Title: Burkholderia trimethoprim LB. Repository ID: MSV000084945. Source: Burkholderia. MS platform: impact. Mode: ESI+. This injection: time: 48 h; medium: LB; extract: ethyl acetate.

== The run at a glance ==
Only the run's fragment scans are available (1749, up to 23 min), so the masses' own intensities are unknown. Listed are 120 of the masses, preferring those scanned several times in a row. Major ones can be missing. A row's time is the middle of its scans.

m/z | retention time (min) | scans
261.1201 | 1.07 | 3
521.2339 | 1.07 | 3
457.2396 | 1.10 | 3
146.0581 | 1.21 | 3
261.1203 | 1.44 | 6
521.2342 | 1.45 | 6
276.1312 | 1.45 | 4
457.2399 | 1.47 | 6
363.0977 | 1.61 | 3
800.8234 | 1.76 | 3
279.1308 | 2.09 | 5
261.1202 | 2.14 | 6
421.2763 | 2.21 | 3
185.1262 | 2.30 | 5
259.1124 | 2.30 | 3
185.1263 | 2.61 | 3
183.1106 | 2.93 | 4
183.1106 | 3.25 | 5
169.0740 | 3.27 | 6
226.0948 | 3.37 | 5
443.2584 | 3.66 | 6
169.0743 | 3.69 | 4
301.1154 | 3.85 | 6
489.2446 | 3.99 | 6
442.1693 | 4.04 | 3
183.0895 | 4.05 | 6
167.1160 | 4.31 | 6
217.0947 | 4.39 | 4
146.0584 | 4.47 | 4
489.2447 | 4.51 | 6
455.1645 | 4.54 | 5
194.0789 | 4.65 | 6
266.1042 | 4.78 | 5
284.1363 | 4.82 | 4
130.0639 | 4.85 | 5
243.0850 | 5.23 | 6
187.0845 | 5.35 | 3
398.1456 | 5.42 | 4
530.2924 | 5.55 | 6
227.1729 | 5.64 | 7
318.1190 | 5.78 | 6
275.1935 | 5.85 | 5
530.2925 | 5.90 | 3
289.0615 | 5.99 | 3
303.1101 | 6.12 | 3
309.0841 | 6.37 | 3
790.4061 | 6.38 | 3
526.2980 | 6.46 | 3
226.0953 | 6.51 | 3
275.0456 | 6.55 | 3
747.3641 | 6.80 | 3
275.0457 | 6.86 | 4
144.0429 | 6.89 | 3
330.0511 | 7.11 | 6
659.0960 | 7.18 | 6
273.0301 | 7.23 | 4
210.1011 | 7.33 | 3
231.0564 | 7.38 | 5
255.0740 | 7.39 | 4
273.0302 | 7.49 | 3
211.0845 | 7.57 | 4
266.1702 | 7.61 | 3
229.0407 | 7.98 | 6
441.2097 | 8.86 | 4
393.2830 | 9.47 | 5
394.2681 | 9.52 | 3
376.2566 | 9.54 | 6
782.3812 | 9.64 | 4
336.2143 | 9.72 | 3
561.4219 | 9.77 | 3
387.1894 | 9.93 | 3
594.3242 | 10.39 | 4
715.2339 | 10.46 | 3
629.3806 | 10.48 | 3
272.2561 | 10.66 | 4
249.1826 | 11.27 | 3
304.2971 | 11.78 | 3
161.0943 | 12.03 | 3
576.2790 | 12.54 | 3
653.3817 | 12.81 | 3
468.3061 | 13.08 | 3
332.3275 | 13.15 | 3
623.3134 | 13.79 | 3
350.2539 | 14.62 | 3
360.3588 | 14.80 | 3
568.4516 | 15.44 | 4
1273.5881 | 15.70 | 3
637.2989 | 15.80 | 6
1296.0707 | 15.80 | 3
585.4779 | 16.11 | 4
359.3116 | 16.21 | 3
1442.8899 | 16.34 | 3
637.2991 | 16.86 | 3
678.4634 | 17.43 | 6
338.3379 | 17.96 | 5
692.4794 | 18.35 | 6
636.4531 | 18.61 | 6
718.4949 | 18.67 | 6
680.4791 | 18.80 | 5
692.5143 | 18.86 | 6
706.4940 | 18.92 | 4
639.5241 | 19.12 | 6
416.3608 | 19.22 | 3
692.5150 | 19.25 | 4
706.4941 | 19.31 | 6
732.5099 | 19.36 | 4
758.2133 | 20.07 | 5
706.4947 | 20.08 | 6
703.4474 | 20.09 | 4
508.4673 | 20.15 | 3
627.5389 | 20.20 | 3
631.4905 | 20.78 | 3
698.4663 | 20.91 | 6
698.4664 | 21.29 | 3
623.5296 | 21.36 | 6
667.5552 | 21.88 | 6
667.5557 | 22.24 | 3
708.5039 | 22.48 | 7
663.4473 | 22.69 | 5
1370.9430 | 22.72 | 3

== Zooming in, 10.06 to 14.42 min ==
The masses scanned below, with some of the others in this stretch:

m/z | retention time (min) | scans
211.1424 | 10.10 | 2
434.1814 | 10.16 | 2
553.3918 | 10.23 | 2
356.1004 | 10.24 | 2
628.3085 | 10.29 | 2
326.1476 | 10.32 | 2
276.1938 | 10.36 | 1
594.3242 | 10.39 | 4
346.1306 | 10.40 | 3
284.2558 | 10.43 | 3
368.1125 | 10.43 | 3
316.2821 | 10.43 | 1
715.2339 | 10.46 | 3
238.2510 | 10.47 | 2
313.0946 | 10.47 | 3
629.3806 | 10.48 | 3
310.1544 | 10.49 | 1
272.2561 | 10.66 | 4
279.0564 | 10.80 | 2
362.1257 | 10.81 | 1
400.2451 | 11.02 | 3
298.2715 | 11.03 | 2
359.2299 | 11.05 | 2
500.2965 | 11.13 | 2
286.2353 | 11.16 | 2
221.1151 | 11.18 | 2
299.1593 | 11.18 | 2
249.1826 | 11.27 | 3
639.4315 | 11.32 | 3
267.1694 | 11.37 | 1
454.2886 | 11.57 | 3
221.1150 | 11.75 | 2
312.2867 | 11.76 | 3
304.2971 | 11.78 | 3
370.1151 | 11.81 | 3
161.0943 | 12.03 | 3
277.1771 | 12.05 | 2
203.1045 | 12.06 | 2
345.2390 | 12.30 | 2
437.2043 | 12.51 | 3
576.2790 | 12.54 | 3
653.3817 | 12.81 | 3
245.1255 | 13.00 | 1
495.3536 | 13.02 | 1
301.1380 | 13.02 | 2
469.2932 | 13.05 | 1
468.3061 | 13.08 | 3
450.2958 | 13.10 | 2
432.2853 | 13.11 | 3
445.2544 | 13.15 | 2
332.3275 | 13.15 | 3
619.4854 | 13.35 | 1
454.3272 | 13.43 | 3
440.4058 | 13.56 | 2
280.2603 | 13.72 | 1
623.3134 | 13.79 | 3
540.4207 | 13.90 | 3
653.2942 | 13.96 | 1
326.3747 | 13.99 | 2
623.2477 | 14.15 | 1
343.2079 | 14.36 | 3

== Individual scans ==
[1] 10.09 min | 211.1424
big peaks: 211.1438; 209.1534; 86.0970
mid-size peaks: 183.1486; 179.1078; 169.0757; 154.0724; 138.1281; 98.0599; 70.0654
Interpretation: Ion formula C11H19N2O2+; adduct and structure open. Likely class: Carboxylic acids and derivatives.
Peaks:
- 211.1438 precursor
- 183.1486 C10H19N2O+ (CO lost)
- 138.1281 C9H16N+ (C2H3NO2 lost)
- 98.0599 C5H8NO+ (C6H11NO lost)
- 86.0970 C5H12N+ (C6H7NO2 lost)
- 70.0654 C4H8N+ (C7H11NO2 lost)

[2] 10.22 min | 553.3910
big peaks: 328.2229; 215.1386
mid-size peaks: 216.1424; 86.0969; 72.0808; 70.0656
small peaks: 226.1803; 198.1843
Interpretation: C29H53N4O6+; most likely C29H52N4O6 as [M+H]+. No structure assigned. Likely class: Polypeptides.
Peaks:
- 328.2229 C16H30N3O4+
- 226.1803 C13H24NO2+
- 215.1386 C10H19N2O3+
- 198.1843 C12H24NO+
- 86.0969 C5H12N+
- 72.0808 C4H10N+
- 70.0656 C4H8N+

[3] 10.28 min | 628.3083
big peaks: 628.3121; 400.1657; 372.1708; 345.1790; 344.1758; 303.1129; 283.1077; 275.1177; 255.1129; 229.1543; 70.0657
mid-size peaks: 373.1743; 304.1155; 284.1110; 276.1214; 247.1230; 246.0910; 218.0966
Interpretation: Tentative composition C35H42N5O6+.
Peaks:
- 628.3121 precursor
- 400.1657 C24H22N3O3+
- 372.1708 C23H22N3O2+
- 344.1758 C22H22N3O+
- 303.1129 C19H15N2O2+
- 283.1077 C16H15N2O3+
- 275.1177 C18H15N2O+
- 255.1129 C15H15N2O2+
- 247.1230 C17H15N2+
- 246.0910 C17H12NO+
- 229.1543 C11H21N2O3+
- 218.0966 C16H12N+
- 70.0657 C4H8N+

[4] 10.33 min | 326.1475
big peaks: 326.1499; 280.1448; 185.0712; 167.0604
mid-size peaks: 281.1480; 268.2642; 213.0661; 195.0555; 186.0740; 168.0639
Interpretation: C18H20N3O3+; most likely C18H19N3O3 as [M+H]+. No structure assigned.
Peaks:
- 326.1499 precursor
- 280.1448 C17H18N3O+ (CH2O2 lost)
- 213.0661 C12H9N2O2+ (C6H11NO lost)
- 195.0555 C12H7N2O+ (C6H13NO2 lost)
- 185.0712 C11H9N2O+ (C7H11NO2 lost)
- 167.0604 C11H7N2+ (C7H13NO3 lost)
Chance of each structure for C18H19N3O3 [M+H]+:
- CCC(C)C(NC(=O)c1cc2c(cn1)[nH]c1ccccc12)C(=O)O 0.12
- CCC(C)C(NC(=O)c1nccc2c1[nH]c1ccccc12)C(=O)O (in silico) 0.09
- CC(C)CC(NC(=O)c1cc2c(cn1)[nH]c1ccccc12)C(=O)O 0.05
- other 0.74

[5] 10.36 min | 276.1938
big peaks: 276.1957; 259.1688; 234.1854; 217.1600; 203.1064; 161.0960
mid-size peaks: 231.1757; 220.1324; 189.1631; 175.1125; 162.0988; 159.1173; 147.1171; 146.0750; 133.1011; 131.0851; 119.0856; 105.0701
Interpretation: C17H26NO2+; most likely C17H25NO2 as [M+H]+. No structure assigned.
Peaks:
- 276.1957 precursor
- 259.1688 C17H23O2+ (NH3 lost)
- 234.1854 C15H24NO+ (C2H2O lost)
- 220.1324 C13H18NO2+ (C4H8 lost)
- 203.1064 C13H15O2+ (C4H11N lost)
- 189.1631 C14H21+ (C3H5NO2 lost)
- 175.1125 C12H15O+ (C5H11NO lost)
- 161.0960 C11H13O+ (C6H13NO lost)
- 159.1173 C12H15+ (C5H11NO2 lost)
- 147.1171 C11H15+ (C6H11NO2 lost)
- 133.1011 C10H13+ (C7H13NO2 lost)
- 131.0851 C10H11+ (C7H15NO2 lost)
- 119.0856 C9H11+ (C8H15NO2 lost)
- 105.0701 C8H9+ (C9H17NO2 lost)

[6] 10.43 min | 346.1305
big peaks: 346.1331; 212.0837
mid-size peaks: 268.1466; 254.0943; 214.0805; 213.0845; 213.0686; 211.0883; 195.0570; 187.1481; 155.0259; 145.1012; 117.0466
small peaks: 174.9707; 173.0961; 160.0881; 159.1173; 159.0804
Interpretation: Likely calcium adduct ion: CaC14H27N2O3Cl+.

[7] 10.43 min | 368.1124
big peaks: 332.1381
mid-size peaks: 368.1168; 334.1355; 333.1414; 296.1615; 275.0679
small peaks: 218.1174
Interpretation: Precursor loses HCl to 332.1381. Ranked ion formulas (unconfirmed): C20H19ClN3O2+, score 0.40.

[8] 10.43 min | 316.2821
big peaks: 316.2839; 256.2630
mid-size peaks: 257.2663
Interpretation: C18H38NO3+; most likely C18H37NO3 as [M+H]+. No structure assigned.
Peaks:
- 316.2839 precursor
- 256.2630 C16H34NO+ (C2H4O2 lost)

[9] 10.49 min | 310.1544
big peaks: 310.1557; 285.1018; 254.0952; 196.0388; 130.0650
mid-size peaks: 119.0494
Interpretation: Tentative composition C18H25KNO+. This ion alone may not settle the call. Some main peaks are unassigned, so the spectrum may be mixed.

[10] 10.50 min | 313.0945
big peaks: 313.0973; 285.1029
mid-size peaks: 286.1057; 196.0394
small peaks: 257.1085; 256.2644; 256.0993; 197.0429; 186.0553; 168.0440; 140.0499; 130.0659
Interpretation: C20H13N2O2+; most likely C20H12N2O2 as [M+H]+. No structure assigned.
Peaks:
- 313.0973 precursor
- 285.1029 C19H13N2O+ (CO lost)
- 257.1085 C18H13N2+ (C2O2 lost)
- 186.0553 C11H8NO2+ (C9H5N lost)
- 168.0440 C11H6NO+ (C9H7NO lost)
- 140.0499 C10H6N+ (C10H7NO2 lost)
Chance of each structure for C20H12N2O2 [M+H]+:
- 3,4-bis(1H-indol-3-yl)cyclobut-3-ene-1,2-dione, O=c1c(-c2c[nH]c3ccccc23)c(-c2c[nH]c3ccccc23)c1=O 0.19
- 1-(1H-indol-3-yl)-9H-carbazole-3,4-dione, O=C1C=C(c2c[nH]c3ccccc23)c2[nH]c3ccccc3c2C1=O 0.10
- Quinacridone, O=c1c2ccccc2[nH]c2cc3c(=O)c4ccccc4[nH]c3cc12 0.09
- other 0.62

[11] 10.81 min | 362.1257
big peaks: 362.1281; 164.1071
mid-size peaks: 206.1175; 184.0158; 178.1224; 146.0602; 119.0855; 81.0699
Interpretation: By mass alone: 164.1071 C10H14NO+, 119.0855 C9H11+, 81.0699 C6H9+.

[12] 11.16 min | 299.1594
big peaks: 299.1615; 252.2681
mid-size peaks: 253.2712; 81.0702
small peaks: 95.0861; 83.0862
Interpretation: By mass alone: 95.0861 C7H11+, 83.0862 C6H11+, 81.0702 C6H9+.

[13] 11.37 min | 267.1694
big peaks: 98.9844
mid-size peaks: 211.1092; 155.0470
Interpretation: C12H27O4P, seen as [M+H]+; assigned to Tributyl phosphate, CCCCOP(=O)(OCCCC)OCCCC. Likely class: Organic phosphoric acids and derivatives.
Peaks:
- 211.1092 C8H20O4P+ (C4H8 lost)
- 155.0470 C4H12O4P+ (C8H16 lost)
- 98.9844 H4O4P+ (C12H24 lost)
Chance of each structure for C12H27O4P [M+H]+:
- Tributyl phosphate, CCCCOP(=O)(OCCCC)OCCCC 0.92
- other 0.08

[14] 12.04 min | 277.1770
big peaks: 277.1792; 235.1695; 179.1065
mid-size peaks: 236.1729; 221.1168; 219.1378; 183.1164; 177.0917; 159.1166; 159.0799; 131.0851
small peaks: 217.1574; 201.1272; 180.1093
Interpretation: C17H25O3+; most likely C17H24O3 as [M+H]+. No structure assigned.
Peaks:
- 277.1792 precursor
- 235.1695 C15H23O2+ (C2H2O lost)
- 221.1168 C13H17O3+ (C4H8 lost)
- 219.1378 C14H19O2+ (C3H6O lost)
- 217.1574 C15H21O+ (C2H4O2 lost)
- 201.1272 C14H17O+ (C3H8O2 lost)
- 183.1164 C14H15+
- 179.1065 C11H15O2+ (C6H10O lost)
- 177.0917 C11H13O2+ (C6H12O lost)
- 159.1166 C12H15+ (C5H10O3 lost)
- 159.0799 C11H11O+ (C6H14O2 lost)
- 131.0851 C10H11+ (C7H14O3 lost)
Chance of each structure for C17H24O3 [M+H]+:
- (2,6-ditert-butyl-4-formylphenyl) acetate, CC(=O)Oc1c(C(C)(C)C)cc(C=O)cc1C(C)(C)C 0.11
- other 0.89

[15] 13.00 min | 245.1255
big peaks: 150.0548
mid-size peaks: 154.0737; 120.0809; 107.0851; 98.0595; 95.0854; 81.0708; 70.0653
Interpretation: C14H17N2O2+; most likely C14H16N2O2 as [M+H]+. No structure assigned.
Peaks:
- 150.0548 C8H8NO2+ (C6H9N lost)
- 120.0809 C8H10N+ (C6H7NO2 lost)
- 107.0851 C8H11+ (C6H6N2O2 lost)
- 98.0595 C5H8NO+ (C9H9NO lost)
- 95.0854 C7H11+ (C7H6N2O2 lost)
- 81.0708 C6H9+ (C8H8N2O2 lost)
- 70.0653 C4H8N+ (C10H9NO2 lost)
Chance of each structure for C14H16N2O2 [M+H]+:
- cyclo(L-Phe-D-Pro), O=C1NC(Cc2ccccc2)C(=O)N2CCCC12 0.10
- other 0.90

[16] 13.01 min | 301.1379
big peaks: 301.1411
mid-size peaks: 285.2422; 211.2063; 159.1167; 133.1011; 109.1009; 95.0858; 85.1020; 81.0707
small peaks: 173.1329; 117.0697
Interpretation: Tentative composition C16H22NaO4+.
Peaks:
- 301.1411 precursor
- 173.1329 C13H17+ (C3H5NaO4 lost)
- 159.1167 C12H15+ (C4H7NaO4 lost)
- 133.1011 C10H13+ (C6H9NaO4 lost)
- 117.0697 C9H9+ (C7H13NaO4 lost)
- 109.1009 C8H13+ (C8H9NaO4 lost)
- 95.0858 C7H11+
- 85.1020 C6H13+
- 81.0707 C6H9+
Chance of each structure for C16H22O4 [M+Na]+:
- Dibutyl phthalate, CCCCOC(=O)c1ccccc1C(=O)OCCCC 0.18
- other 0.82

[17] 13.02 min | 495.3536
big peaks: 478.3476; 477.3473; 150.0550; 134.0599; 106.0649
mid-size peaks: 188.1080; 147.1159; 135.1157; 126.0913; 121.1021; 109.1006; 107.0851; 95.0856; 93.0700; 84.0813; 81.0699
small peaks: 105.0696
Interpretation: Tentative composition C31H47N2O3+. This ion alone may not settle the call.
Peaks:
- 477.3473 C31H45N2O2+ (H2O lost)
- 150.0550 C8H8NO2+
- 147.1159 C11H15+
- 135.1157 C10H15+
- 134.0599 C8H8NO+
- 126.0913 C7H12NO+
- 109.1006 C8H13+
- 107.0851 C8H11+
- 106.0649 C7H8N+
- 105.0696 C8H9+
- 95.0856 C7H11+
- 93.0700 C7H9+
- 84.0813 C5H10N+
- 81.0699 C6H9+

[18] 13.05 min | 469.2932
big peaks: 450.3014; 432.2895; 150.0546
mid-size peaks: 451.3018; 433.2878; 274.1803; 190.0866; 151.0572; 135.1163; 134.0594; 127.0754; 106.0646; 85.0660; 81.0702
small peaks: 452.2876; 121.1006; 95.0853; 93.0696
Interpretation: By mass alone: 135.1163 C10H15+, 127.0754 C7H11O2+, 106.0646 C7H8N+, 81.0702 C6H9+.

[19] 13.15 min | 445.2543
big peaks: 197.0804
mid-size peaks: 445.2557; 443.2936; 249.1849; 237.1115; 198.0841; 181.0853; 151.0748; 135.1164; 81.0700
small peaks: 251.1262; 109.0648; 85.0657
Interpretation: Tentative composition C26H37O6+.
Peaks:
- 445.2557 precursor
- 249.1849 C16H25O2+ (C10H12O4 lost)
- 237.1115 C13H17O4+
- 197.0804 C10H13O4+
- 181.0853 C10H13O3+
- 151.0748 C9H11O2+
- 135.1164 C10H15+
- 109.0648 C7H9O+
- 85.0657 C5H9O+
- 81.0700 C6H9+

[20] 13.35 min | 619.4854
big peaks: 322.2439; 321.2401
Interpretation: Tentative composition C36H68NaO6+.
Peaks:
- 321.2401 C18H34NaO3+

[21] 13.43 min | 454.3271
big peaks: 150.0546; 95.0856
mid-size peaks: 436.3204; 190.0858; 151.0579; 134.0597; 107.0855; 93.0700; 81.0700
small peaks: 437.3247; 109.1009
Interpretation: C29H44NO3+; most likely C29H43NO3 as [M+H]+. No structure assigned. Likely class: Prenol lipids.
Peaks:
- 436.3204 C29H42NO2+ (H2O lost)
- 190.0858 C11H12NO2+
- 150.0546 C8H8NO2+
- 134.0597 C8H8NO+
- 109.1009 C8H13+
- 107.0855 C8H11+
- 95.0856 C7H11+
- 93.0700 C7H9+
- 81.0700 C6H9+

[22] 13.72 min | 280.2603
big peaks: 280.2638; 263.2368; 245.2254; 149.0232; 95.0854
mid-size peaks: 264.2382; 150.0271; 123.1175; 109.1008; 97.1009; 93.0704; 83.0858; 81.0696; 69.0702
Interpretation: Tentative composition C18H34NO+.

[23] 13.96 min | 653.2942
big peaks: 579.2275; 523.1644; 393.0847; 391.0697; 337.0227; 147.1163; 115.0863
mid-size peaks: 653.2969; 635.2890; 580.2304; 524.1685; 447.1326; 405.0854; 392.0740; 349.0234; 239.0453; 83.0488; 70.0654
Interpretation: Precursor loses H2O to 635.2890. By mass alone: 147.1163 C11H15+, 115.0863 C5H11N2O+, 70.0654 C4H8N+. Ranked ion formulas (unconfirmed): C40H42N2NaO5+, score 0.21.

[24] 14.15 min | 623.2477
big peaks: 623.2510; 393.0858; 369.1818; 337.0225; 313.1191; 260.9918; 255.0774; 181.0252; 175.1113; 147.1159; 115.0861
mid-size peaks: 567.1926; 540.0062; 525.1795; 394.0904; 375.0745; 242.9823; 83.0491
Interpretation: Precursor loses C4H8 to 567.1926. By mass alone: 147.1159 C11H15+, 115.0861 C5H11N2O+, 83.0491 C5H7O+.

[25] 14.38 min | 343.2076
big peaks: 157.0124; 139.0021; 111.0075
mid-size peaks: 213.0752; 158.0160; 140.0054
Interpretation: [M+H]+ of C18H30O6; a weak lead is tributyl (Z)-prop-1-ene-1,2,3-tricarboxylate, CCCCOC(=O)C=C(CC(=O)OCCCC)C(=O)OCCCC or something close to it. Likely class: Carboxylic acids and derivatives.
Peaks:
- 213.0752 C10H13O5+ (C8H18O lost)
- 157.0124 C6H5O5+ (C12H26O lost)
- 111.0075 C5H3O3+

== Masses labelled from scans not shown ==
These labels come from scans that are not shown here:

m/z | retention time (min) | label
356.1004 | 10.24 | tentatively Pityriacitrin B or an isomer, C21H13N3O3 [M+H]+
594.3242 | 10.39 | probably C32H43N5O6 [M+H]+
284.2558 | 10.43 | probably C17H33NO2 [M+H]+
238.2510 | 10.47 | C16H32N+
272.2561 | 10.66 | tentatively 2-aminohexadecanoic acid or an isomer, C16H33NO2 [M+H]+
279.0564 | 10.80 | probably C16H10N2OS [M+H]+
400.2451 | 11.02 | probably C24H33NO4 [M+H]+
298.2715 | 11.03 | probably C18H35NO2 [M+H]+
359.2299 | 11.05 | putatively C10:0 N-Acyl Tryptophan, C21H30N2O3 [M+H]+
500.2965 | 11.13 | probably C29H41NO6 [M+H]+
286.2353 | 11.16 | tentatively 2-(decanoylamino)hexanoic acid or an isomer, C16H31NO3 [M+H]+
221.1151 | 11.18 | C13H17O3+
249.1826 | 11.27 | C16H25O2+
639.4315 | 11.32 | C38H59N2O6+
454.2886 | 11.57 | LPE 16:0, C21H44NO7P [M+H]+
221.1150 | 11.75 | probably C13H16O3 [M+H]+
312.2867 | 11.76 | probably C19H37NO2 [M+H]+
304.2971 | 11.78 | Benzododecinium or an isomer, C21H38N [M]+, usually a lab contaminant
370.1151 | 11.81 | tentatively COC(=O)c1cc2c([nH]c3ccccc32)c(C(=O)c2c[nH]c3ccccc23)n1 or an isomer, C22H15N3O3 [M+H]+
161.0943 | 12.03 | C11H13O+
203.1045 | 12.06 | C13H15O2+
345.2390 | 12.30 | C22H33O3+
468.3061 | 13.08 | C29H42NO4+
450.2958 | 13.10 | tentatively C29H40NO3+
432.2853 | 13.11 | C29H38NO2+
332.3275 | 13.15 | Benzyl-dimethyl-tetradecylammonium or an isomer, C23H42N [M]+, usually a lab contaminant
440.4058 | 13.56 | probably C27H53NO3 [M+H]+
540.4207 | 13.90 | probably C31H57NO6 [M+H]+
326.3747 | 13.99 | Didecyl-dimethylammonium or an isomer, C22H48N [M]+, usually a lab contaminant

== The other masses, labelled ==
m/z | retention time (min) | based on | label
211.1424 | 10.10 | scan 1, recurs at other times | C11H19N2O2+ (perhaps background, or a peak's tail)
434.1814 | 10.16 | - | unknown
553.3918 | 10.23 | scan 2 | probably C29H52N4O6 [M+H]+
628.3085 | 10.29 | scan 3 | tentatively C35H42N5O6+
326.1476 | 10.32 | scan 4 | probably C18H19N3O3 [M+H]+
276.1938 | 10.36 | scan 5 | probably C17H25NO2 [M+H]+
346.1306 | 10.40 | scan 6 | probably a calcium adduct ion
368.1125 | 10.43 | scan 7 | unknown
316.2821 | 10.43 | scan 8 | probably C18H37NO3 [M+H]+
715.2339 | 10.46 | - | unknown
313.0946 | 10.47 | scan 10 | probably C20H12N2O2 [M+H]+
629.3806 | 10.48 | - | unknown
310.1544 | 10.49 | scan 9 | tentatively C18H25KNO+ (the spectrum may be mixed)
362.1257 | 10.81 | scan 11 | unknown
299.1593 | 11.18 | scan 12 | unknown
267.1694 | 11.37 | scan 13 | Tributyl phosphate, C12H27O4P [M+H]+, usually a lab contaminant
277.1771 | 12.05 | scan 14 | probably C17H24O3 [M+H]+
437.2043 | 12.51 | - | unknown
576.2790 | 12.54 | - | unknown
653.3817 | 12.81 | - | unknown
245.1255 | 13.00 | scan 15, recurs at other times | probably C14H16N2O2 [M+H]+ (perhaps background, or a peak's tail)
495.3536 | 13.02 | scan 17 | tentatively C31H47N2O3+
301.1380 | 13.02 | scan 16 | tentatively C16H22NaO4+
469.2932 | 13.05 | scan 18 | unknown
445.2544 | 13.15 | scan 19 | tentatively C26H37O6+
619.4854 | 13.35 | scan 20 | tentatively C36H68NaO6+
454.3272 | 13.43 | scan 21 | probably C29H43NO3 [M+H]+
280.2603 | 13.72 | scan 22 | tentatively C18H34NO+
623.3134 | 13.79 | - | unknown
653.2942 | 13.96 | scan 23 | unknown
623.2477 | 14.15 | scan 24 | unknown
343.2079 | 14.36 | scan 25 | tentatively tributyl (Z)-prop-1-ene-1,2,3-tricarboxylate or an isomer, C18H30O6 [M+H]+, usually a lab contaminant